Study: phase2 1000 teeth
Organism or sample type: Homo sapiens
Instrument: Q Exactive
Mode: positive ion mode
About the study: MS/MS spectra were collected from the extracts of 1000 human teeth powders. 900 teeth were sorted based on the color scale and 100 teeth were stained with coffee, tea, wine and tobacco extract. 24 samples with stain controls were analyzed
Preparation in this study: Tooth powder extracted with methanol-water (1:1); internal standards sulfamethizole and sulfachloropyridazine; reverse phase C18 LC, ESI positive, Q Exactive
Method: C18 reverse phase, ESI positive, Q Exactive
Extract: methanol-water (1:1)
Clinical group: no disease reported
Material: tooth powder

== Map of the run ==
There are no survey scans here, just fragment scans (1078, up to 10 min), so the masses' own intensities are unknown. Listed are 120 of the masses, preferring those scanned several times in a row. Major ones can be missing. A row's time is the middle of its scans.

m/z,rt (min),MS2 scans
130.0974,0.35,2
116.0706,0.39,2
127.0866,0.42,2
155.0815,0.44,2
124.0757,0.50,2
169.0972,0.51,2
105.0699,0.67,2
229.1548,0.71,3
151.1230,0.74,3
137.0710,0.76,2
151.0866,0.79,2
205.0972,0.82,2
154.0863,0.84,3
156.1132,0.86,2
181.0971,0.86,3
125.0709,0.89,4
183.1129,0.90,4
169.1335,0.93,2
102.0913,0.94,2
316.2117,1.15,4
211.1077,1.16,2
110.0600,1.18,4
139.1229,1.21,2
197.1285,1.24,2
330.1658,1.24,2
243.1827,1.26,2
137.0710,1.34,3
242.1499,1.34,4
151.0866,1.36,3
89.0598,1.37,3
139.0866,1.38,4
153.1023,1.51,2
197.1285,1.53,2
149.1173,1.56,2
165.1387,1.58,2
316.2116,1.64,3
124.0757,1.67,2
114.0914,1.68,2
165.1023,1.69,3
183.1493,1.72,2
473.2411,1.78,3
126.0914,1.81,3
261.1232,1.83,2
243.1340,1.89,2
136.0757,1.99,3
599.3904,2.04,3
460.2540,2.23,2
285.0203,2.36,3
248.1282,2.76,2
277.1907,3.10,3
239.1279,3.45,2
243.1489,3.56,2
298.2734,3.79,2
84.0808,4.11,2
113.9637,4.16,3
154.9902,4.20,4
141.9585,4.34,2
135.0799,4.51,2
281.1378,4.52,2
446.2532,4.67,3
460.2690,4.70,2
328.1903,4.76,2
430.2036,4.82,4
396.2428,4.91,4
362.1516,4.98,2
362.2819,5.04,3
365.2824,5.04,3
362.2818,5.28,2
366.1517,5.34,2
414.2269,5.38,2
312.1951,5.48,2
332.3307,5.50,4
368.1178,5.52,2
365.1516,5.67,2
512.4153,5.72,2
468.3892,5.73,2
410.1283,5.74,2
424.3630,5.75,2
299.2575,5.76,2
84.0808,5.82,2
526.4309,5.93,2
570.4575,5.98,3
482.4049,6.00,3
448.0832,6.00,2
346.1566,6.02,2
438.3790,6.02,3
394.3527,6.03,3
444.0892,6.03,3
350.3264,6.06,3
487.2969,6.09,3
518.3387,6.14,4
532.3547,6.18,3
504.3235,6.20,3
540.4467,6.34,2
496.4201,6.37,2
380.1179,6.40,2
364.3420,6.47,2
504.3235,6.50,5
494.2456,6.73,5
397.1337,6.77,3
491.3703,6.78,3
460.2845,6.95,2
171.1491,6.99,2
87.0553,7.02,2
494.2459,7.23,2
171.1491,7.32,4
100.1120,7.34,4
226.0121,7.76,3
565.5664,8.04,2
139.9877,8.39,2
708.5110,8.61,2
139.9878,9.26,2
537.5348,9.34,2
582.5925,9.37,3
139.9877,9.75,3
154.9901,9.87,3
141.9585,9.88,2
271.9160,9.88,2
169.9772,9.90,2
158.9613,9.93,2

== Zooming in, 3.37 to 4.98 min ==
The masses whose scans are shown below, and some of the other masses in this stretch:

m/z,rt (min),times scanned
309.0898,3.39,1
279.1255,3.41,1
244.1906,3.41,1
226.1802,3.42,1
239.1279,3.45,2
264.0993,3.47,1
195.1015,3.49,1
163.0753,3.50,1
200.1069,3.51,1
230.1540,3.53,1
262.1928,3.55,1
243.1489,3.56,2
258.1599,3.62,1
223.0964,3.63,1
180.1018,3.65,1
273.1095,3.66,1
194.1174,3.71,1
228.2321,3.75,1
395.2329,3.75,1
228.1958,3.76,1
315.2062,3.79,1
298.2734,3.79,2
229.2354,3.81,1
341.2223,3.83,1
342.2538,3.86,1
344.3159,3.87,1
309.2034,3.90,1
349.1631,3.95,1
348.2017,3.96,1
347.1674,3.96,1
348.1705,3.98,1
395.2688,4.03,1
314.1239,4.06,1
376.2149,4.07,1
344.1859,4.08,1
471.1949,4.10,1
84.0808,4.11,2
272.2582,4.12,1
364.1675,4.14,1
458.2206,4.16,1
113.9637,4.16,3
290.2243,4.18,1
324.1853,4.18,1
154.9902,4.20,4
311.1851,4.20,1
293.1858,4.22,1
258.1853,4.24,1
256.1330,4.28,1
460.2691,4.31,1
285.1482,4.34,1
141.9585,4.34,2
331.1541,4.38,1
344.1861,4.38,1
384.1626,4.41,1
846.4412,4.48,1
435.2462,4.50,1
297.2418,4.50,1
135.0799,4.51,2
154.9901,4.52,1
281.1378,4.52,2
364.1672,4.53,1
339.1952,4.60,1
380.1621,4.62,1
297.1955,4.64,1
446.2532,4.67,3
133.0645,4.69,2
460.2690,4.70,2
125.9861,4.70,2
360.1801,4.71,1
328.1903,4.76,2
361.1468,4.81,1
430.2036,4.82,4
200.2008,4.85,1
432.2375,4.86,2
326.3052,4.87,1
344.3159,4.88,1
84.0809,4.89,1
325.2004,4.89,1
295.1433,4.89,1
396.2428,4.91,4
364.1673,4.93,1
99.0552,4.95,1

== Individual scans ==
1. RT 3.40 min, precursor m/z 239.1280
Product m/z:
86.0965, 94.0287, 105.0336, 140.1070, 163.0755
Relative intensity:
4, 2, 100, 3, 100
Ion C13H19O4+, likely [M+H]+ of C13H18O4; structure open. Class: Benzene and substituted derivatives.
Peak assignments: 105.0336 C7H5O+; 163.0755 C10H11O2+ loss of C3H8O2

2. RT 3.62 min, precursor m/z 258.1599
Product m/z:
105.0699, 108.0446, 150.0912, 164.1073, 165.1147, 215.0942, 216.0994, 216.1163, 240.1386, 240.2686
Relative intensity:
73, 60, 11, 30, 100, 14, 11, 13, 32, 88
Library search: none. No confident formula. Small ions: 164.1073 C10H14NO+, 108.0446 C6H6NO+, 105.0699 C8H9+.

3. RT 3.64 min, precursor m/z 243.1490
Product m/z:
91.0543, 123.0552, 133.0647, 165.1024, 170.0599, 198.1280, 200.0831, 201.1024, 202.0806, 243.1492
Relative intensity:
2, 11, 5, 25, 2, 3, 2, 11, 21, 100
Ion C15H19N2O+, likely [M+H]+ of C15H18N2O; structure open.
Peak assignments: 91.0543 C7H7+; 123.0552 C6H7N2O+; 133.0647 C9H9O+; 165.1024 C9H13N2O+ loss of C6H6; 170.0599 C11H8NO+ loss of C4H11N; 198.1280 C14H16N+ loss of CH3NO; 201.1024 C12H13N2O+ loss of C3H6; 243.1492 precursor

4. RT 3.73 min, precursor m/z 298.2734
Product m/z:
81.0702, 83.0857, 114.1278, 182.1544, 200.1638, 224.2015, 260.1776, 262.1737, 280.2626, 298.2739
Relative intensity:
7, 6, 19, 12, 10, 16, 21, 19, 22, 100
Composition C18H36NO2+; not identified further.
Peak assignments: 81.0702 C6H9+; 83.0857 C6H11+; 114.1278 C7H16N+; 182.1544 C11H20NO+; 200.1638 C11H22NO2+ loss of C7H14; 224.2015 C14H26NO+ loss of C4H10O; 280.2626 C18H34NO+ loss of H2O; 298.2739 precursor
Candidates for C18H35NO2 [M+H]+, with the chance of each: 8-(3-octylaziridin-2-yl)octanoic acid, CCCCCCCCC1NC1CCCCCCCC(=O)O (20%); 12-aminooctadec-9-enoic acid, CCCCCCC(N)CC=CCCCCCCCC(=O)O (6%); 9-aminooctadec-9-enoic acid, CCCCCCCCC=C(N)CCCCCCCC(=O)O (4%); CCCCCCCNCC=CCCCCCCCC(=O)O (in silico) (4%); other (66%)

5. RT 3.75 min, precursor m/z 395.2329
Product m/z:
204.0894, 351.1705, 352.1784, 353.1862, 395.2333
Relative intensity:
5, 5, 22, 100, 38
Composition C24H31N2O3+; not identified further.
Peak assignments: 351.1705 C21H23N2O3+ loss of C3H8; 352.1784 C21H24N2O3+•; 353.1862 C21H25N2O3+ loss of C3H6; 395.2333 precursor

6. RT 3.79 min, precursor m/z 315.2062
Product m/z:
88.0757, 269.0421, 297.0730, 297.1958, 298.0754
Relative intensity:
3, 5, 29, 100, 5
Ion C19H27N2O2+, likely [M+H]+ of C19H26N2O2; structure open.
Peak assignments: 297.1958 C19H25N2O+ loss of H2O

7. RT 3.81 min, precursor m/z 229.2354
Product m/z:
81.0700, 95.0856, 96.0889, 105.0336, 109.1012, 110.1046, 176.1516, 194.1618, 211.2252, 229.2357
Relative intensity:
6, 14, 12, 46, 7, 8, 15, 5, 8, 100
Composition C14H30NO+; not identified further. The selected precursor is its M+1 isotope peak.

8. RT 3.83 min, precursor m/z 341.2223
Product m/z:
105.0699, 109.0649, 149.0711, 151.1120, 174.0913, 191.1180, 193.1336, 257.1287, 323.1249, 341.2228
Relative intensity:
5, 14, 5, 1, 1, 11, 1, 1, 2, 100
Composition C21H29N2O2+; not identified further.
Peak assignments: 105.0699 C8H9+; 109.0649 C7H9O+; 149.0711 C8H9N2O+; 151.1120 C10H15O+; 174.0913 C11H12NO+; 191.1180 C11H15N2O+; 193.1336 C11H17N2O+; 257.1287 C15H17N2O2+ loss of C6H12; 341.2228 precursor

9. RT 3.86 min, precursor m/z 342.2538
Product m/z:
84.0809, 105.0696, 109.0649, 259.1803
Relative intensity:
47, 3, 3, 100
Ion C21H32N3O+, likely [M+H]+ of C21H31N3O; structure open.
Peak assignments: 84.0809 C5H10N+; 259.1803 C16H23N2O+ loss of C5H9N

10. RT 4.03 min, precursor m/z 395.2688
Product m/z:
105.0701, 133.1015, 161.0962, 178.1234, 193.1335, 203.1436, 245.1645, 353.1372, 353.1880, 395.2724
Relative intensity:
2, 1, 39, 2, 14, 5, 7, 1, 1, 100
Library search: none. Tentative formulas, best first: C25H35N2O2+ 0.89. The first would be C25H34N2O2 as [M+H]+. Assuming C25H35N2O2+: assigned ions: 245.1645 C15H21N2O+, 203.1436 C14H19O+, 193.1335 C11H17N2O+, 178.1234 C11H16NO+, 161.0962 C11H13O+, 105.0701 C8H9+.

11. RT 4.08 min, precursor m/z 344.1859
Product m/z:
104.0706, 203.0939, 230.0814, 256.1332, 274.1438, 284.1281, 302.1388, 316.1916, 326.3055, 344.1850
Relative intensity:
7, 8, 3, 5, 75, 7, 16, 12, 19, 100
Composition C20H26NO4+; not identified further.
Peak assignments: 104.0706 C4H10NO2+; 203.0939 C12H13NO2+•; 256.1332 C16H18NO2+ loss of C4H8O2; 274.1438 C16H20NO3+ loss of C4H6O; 284.1281 C17H18NO3+ loss of C3H8O; 302.1388 C17H20NO4+ loss of C3H6; 316.1916 C19H26NO3+ loss of CO; 344.1850 precursor

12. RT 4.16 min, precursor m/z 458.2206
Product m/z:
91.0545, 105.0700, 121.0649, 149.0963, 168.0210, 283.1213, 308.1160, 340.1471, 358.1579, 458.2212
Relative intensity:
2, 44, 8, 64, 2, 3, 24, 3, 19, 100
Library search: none. Tentative formulas, best first: C25H33ClN3O3+ 0.14. Small ions: 149.0963 C10H13O+, 121.0649 C8H9O+, 105.0700 C8H9+.

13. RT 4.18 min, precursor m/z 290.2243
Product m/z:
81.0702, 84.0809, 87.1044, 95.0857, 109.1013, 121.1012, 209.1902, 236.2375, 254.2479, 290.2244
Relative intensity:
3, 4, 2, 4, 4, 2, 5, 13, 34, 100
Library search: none. No confident formula. Mass differences fit HCl to 254.2479. Small ions: 121.1012 C9H13+, 109.1013 C8H13+, 95.0857 C7H11+, 84.0809 C5H10N+, 81.0702 C6H9+.

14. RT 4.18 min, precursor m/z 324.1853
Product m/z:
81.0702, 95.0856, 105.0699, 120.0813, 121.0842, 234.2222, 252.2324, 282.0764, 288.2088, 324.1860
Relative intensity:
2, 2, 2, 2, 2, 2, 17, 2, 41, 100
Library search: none. No confident formula. Mass differences fit HCl to 288.2088. Small ions: 120.0813 C8H10N+.

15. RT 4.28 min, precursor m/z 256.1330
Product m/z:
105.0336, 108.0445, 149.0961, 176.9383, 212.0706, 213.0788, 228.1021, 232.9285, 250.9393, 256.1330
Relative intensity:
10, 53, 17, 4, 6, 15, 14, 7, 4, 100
Composition C16H18NO2+; not identified further.
Peak assignments: 105.0336 C7H5O+; 108.0445 C6H6NO+; 149.0961 C10H13O+; 212.0706 C13H10NO2+ loss of C3H8; 213.0788 C13H11NO2+•; 228.1021 C14H14NO2+ loss of C2H4; 256.1330 precursor

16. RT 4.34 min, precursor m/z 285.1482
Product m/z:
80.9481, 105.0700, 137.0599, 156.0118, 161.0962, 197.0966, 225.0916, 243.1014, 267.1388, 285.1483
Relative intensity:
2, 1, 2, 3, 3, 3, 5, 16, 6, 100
Composition C18H21O3+; not identified further.
Peak assignments: 105.0700 C8H9+; 137.0599 C8H9O2+; 161.0962 C11H13O+; 197.0966 C14H13O+ loss of C4H8O2; 225.0916 C15H13O2+ loss of C3H8O; 243.1014 C15H15O3+ loss of C3H6; 267.1388 C18H19O2+ loss of H2O; 285.1483 precursor

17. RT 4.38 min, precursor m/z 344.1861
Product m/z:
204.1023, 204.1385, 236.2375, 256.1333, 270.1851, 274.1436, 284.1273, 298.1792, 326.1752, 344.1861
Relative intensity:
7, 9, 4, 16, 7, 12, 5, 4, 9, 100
Composition C20H26NO4+; not identified further.
Peak assignments: 204.1023 C12H14NO2+; 204.1385 C13H18NO+; 256.1333 C16H18NO2+ loss of C4H8O2; 270.1851 C18H24NO+ loss of C2H2O3; 274.1436 C16H20NO3+ loss of C4H6O; 284.1273 C17H18NO3+ loss of C3H8O; 298.1792 C19H24NO2+ loss of CH2O2; 326.1752 C20H24NO3+ loss of H2O; 344.1861 precursor

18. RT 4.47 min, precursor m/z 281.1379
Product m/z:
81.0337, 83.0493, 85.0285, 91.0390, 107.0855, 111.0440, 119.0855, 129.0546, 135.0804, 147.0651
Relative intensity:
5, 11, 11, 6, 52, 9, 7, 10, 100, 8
Composition C15H21O5+; not identified further.
Peak assignments: 81.0337 C5H5O+; 83.0493 C5H7O+; 85.0285 C4H5O2+; 91.0390 C3H7O3+; 107.0855 C8H11+; 111.0440 C6H7O2+; 119.0855 C9H11+; 129.0546 C6H9O3+; 135.0804 C9H11O+; 147.0651 C6H11O4+
Candidates for C15H22O6 [M+H-H2O]+, with the chance of each: Cc1ccc(C2OC(CO)C(O)C(C(O)CO)O2)cc1C (9%); Cc1ccc(C2OCC(O)C(C(O)C(O)CO)O2)c(C)c1 (5%); other (86%)

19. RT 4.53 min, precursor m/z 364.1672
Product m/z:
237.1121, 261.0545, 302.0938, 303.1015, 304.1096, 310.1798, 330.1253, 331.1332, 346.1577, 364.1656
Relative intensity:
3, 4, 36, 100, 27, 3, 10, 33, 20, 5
Ion formula probably C21H22N3O3+.
Peak assignments: 261.0545 C17H9O3+; 303.1015 C20H15O3+ loss of CH7N3; 330.1253 C20H16N3O2+; 331.1332 C20H17N3O2+•; 364.1656 precursor
Candidates for C21H21N3O3 [M+H]+, with the chance of each: COc1ccc2ncc(C(=O)O)c(Nc3ccc(N4CCCC4)cc3)c2c1 (38%); other (62%)

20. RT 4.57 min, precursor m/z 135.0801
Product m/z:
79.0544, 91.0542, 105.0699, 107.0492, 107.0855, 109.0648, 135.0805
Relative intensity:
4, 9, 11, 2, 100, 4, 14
Composition C9H11O+; not identified further.
Peak assignments: 79.0544 C6H7+ loss of C3H4O; 91.0542 C7H7+ loss of C2H4O; 105.0699 C8H9+ loss of CH2O; 107.0855 C8H11+ loss of CO; 135.0805 precursor

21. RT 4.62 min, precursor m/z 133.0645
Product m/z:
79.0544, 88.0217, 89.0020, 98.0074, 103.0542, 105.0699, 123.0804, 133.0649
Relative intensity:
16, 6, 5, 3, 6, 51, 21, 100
Composition C9H9O+; not identified further.
Peak assignments: 79.0544 C6H7+ loss of C3H2O; 103.0542 C8H7+ loss of CH2O; 105.0699 C8H9+ loss of CO; 133.0649 precursor

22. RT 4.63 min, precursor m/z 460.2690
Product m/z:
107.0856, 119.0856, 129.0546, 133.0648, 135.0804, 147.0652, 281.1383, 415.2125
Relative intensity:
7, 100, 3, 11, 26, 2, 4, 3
Tentatively N=C(N)c1ccc(OCCCC2CCN(CCCOc3ccc(C(=N)N)cc3)CC2)cc1 (C25H35N5O2, [M+Na]+). This scan alone may not settle the call.
Peak assignments: 107.0856 C8H11+; 119.0856 C9H11+; 133.0648 C9H9O+; 135.0804 C9H11O+
Candidates for C25H35N5O2 [M+Na]+, with the chance of each: N=C(N)c1ccc(OCCCC2CCN(CCCOc3ccc(C(=N)N)cc3)CC2)cc1 (61%); other (39%)

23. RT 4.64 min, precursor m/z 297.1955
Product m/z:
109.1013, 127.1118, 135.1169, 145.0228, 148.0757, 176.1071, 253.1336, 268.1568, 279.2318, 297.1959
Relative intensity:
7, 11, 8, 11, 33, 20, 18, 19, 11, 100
Ion C19H25N2O+, likely [M+H]+ of C19H24N2O; structure open.
Peak assignments: 109.1013 C8H13+; 127.1118 C8H15O+; 135.1169 C10H15+; 148.0757 C9H10NO+; 176.1071 C11H14NO+; 253.1336 C16H17N2O+ loss of C3H8; 268.1568 C17H20N2O+•; 297.1959 precursor
Candidates for C19H24N2O [M+H]+, with the chance of each: [4-(diethylamino)phenyl]-[4-(ethylamino)phenyl]methanone, CCNc1ccc(C(=O)c2ccc(N(CC)CC)cc2)cc1 (11%); [4-(diethylamino)phenyl]-[4-(dimethylamino)phenyl]methanone, CCN(CC)c1ccc(C(=O)c2ccc(N(C)C)cc2)cc1 (7%); other (82%)

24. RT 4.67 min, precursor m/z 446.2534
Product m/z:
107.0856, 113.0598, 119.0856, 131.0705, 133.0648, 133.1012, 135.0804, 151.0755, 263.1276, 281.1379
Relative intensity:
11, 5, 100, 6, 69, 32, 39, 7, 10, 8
Ion C25H36NO6+, likely [M+NH4]+ of C25H32O6; structure open.
Peak assignments: 107.0856 C8H11+; 113.0598 C6H9O2+; 119.0856 C9H11+; 131.0705 C6H11O3+; 133.0648 C9H9O+; 133.1012 C10H13+; 135.0804 C9H11O+; 151.0755 C9H11O2+; 263.1276 C15H19O4+; 281.1379 C15H21O5+
Candidates for C25H32O6 [M+NH4]+, with the chance of each: Cc1ccc(C2OC3COC(c4ccc(C(C)C)cc4)OC3C(C(O)CO)O2)cc1C (19%); Cc1ccc(C2OCC3OC(c4ccc(C(C)C)cc4)OC(C(O)CO)C3O2)cc1C (10%); Cc1ccc(C2OC(C(O)CO)C3OC(c4ccc(C)c(C)c4)OC(C)C3O2)cc1C (5%); other (66%)

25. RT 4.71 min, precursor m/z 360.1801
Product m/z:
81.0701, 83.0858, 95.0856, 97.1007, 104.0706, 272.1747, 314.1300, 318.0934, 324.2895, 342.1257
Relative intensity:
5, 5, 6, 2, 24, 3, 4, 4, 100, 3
Ion formula probably C20H26NO5+. This scan alone may not settle the call.

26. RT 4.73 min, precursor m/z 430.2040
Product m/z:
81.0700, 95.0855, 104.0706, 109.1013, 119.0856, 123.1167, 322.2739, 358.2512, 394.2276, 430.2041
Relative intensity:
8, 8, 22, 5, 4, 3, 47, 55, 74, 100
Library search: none. No confident formula. Mass differences fit HCl to 394.2276. Small ions: 109.1013 C8H13+, 104.0706 C4H10NO2+, 95.0855 C7H11+, 81.0700 C6H9+.

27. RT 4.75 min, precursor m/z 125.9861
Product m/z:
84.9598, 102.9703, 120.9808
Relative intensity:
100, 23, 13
Likely calcium adduct ion: CaC3H4NO2+.

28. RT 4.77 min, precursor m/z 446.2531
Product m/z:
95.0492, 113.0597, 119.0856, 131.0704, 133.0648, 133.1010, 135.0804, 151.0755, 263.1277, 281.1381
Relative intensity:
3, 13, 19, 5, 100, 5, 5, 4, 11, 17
Ion C25H36NO6+, likely [M+NH4]+ of C25H32O6; structure open.
Peak assignments: 113.0597 C6H9O2+; 119.0856 C9H11+; 131.0704 C6H11O3+; 133.0648 C9H9O+; 133.1010 C10H13+; 135.0804 C9H11O+; 263.1277 C15H19O4+; 281.1381 C15H21O5+
Candidates for C25H32O6 [M+NH4]+, with the chance of each: Cc1ccc(C2OC3COC(c4ccc(C(C)C)cc4)OC3C(C(O)CO)O2)cc1C (19%); Cc1ccc(C2OCC3OC(c4ccc(C(C)C)cc4)OC(C(O)CO)C3O2)cc1C (10%); Cc1ccc(C2OC(C(O)CO)C3OC(c4ccc(C)c(C)c4)OC(C)C3O2)cc1C (5%); other (66%)

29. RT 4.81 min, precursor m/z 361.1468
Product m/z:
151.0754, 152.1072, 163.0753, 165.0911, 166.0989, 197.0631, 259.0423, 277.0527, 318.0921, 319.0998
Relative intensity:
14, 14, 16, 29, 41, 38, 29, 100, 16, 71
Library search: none. Tentative formulas, best first: C20H25O4S+ 0.85. Assuming C20H25O4S+: fragments: 319.0998 C17H19O4S+, 277.0527 C14H13O4S+, 259.0423 C14H11O3S+, 197.0631 C10H13O2S+, 165.0911 C10H13O2+, 163.0753 C10H11O2+, 151.0754 C9H11O2+. Mass differences fit C3H6 to 319.0998.

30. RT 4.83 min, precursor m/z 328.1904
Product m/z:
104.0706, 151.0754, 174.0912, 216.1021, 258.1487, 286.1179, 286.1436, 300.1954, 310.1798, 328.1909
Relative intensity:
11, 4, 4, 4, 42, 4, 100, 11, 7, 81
Composition C20H26NO3+; not identified further.
Peak assignments: 104.0706 C4H10NO2+; 258.1487 C16H20NO2+ loss of C4H6O; 286.1436 C17H20NO3+ loss of C3H6; 300.1954 C19H26NO2+ loss of CO; 310.1798 C20H24NO2+ loss of H2O; 328.1909 precursor

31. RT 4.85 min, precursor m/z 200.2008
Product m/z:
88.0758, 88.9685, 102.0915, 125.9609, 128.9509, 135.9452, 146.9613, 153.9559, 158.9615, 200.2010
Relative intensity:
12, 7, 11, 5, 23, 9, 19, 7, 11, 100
Composition C12H26NO+; not identified further.

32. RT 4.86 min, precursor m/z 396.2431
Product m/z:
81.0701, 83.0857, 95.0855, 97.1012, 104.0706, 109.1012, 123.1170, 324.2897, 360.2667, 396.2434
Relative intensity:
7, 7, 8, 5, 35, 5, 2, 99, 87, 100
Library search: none. No confident formula. Mass differences fit HCl to 360.2667. Small ions: 104.0706 C4H10NO2+, 95.0855 C7H11+, 83.0857 C6H11+, 81.0701 C6H9+.

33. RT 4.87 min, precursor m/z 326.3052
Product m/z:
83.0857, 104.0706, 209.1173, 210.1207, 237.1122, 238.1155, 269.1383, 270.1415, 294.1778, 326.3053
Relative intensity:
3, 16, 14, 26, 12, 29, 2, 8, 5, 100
Ion formula probably C20H40NO2+.

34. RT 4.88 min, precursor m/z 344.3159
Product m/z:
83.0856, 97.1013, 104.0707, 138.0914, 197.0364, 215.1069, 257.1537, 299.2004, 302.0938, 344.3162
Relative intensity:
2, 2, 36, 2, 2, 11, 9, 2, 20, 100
Ion formula probably C20H42NO3+.

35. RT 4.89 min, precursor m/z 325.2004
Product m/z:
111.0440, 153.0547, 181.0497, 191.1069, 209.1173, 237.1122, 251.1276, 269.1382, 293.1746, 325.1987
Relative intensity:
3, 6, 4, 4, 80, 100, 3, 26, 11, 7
Ion C18H29O5+, likely [M+H]+ of C18H28O5; structure open.
Peak assignments: 153.0547 C8H9O3+; 181.0497 C9H9O4+; 209.1173 C12H17O3+; 237.1122 C13H17O4+ loss of C5H12O; 269.1382 C14H21O5+ loss of C4H8; 293.1746 C17H25O4+ loss of CH4O; 325.1987 precursor

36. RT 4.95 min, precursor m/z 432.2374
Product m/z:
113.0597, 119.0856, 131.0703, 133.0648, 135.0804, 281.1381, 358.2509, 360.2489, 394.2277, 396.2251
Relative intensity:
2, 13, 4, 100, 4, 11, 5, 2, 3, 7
Ion C24H34NO6+, likely [M+NH4]+ of C24H30O6; structure open.
Peak assignments: 119.0856 C9H11+; 133.0648 C9H9O+; 135.0804 C9H11O+; 281.1381 C15H21O5+
Candidates for C24H30O6 [M+NH4]+, with the chance of each: Dimethyldibenzylidene sorbitol, Cc1ccc(C2OC3COC(c4ccc(C)c(C)c4)OC3C(C(O)CO)O2)cc1C (22%); Cc1ccc(C2OCC(C(O)C(O)C3COC(c4ccc(C)c(C)c4)O3)O2)cc1C (7%); CCc1ccc(C2OC3COC(c4ccc(CC)cc4)OC3C(C(O)CO)O2)cc1 (6%); Cc1cc(C)cc(C2OC3COC(c4cc(C)cc(C)c4)OC3C(C(O)CO)O2)c1 (5%); other (60%)

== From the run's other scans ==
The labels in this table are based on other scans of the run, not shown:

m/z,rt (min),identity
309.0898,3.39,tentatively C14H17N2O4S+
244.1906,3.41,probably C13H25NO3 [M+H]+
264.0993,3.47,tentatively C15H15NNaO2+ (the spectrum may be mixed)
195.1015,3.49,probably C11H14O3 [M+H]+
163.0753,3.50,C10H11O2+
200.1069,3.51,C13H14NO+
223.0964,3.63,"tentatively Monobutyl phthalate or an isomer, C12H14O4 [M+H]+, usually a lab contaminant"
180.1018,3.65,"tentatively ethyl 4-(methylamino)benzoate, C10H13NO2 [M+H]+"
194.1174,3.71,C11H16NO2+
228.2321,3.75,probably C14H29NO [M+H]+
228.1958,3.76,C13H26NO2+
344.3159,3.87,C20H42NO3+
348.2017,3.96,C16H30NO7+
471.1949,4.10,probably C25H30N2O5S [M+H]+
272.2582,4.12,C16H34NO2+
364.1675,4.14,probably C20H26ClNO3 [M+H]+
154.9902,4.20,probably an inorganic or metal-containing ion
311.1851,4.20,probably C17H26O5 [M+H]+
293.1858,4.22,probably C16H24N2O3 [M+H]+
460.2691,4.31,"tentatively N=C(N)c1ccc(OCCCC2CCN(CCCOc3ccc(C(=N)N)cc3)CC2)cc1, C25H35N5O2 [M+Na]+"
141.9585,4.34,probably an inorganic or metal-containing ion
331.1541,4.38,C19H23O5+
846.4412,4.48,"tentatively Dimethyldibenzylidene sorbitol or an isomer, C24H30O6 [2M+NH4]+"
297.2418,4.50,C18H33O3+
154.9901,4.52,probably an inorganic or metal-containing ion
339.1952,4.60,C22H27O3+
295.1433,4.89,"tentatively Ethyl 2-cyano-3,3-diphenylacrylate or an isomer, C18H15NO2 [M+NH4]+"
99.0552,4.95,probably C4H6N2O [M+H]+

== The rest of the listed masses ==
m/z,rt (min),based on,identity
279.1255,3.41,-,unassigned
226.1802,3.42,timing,probably [M+H-H2O]+ of the molecule that gives 244.1906 (C13H25NO3)
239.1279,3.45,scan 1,probably C13H18O4 [M+H]+
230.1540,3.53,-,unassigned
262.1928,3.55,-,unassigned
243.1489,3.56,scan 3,probably C15H18N2O [M+H]+
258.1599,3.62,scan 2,unassigned
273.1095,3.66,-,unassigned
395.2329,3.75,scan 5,C24H31N2O3+
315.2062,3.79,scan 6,probably C19H26N2O2 [M+H]+
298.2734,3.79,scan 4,C18H36NO2+
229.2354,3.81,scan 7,perhaps an isotope peak of C14H30NO+
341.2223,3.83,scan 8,C21H29N2O2+
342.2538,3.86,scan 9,probably C21H31N3O [M+H]+
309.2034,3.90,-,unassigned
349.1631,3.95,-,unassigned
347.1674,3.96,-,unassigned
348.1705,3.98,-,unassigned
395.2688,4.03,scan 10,unassigned
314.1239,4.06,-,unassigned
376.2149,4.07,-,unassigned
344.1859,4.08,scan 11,C20H26NO4+
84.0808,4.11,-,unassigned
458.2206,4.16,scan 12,unassigned
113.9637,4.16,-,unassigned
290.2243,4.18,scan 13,unassigned
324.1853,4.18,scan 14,unassigned
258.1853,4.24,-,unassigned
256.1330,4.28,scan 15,C16H18NO2+
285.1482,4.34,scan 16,C18H21O3+
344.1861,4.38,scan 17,C20H26NO4+
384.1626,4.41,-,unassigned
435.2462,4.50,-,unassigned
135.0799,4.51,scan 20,C9H11O+
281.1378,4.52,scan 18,C15H21O5+
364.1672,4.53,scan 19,tentatively C21H22N3O3+
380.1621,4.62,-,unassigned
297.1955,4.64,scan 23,probably C19H24N2O [M+H]+
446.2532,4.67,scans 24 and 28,probably C25H32O6 [M+NH4]+
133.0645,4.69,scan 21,C9H9O+
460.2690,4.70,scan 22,"tentatively N=C(N)c1ccc(OCCCC2CCN(CCCOc3ccc(C(=N)N)cc3)CC2)cc1, C25H35N5O2 [M+Na]+"
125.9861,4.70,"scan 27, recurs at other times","probably a calcium adduct ion (perhaps background, or a peak's tail)"
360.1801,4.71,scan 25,tentatively C20H26NO5+
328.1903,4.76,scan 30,C20H26NO3+
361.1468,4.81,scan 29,unassigned
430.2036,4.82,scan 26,unassigned
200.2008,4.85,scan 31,probably C12H26NO+
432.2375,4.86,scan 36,probably C24H30O6 [M+NH4]+
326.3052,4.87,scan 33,tentatively C20H40NO2+
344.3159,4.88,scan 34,tentatively C20H42NO3+
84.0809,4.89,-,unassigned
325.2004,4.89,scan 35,probably C18H28O5 [M+H]+
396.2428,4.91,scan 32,unassigned
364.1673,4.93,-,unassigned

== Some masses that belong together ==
- At 3.41 min, 2 masses probably come from one molecule, C13H25NO3: 244.1906 [M+H]+ and 226.1802 [M+H-H2O]+.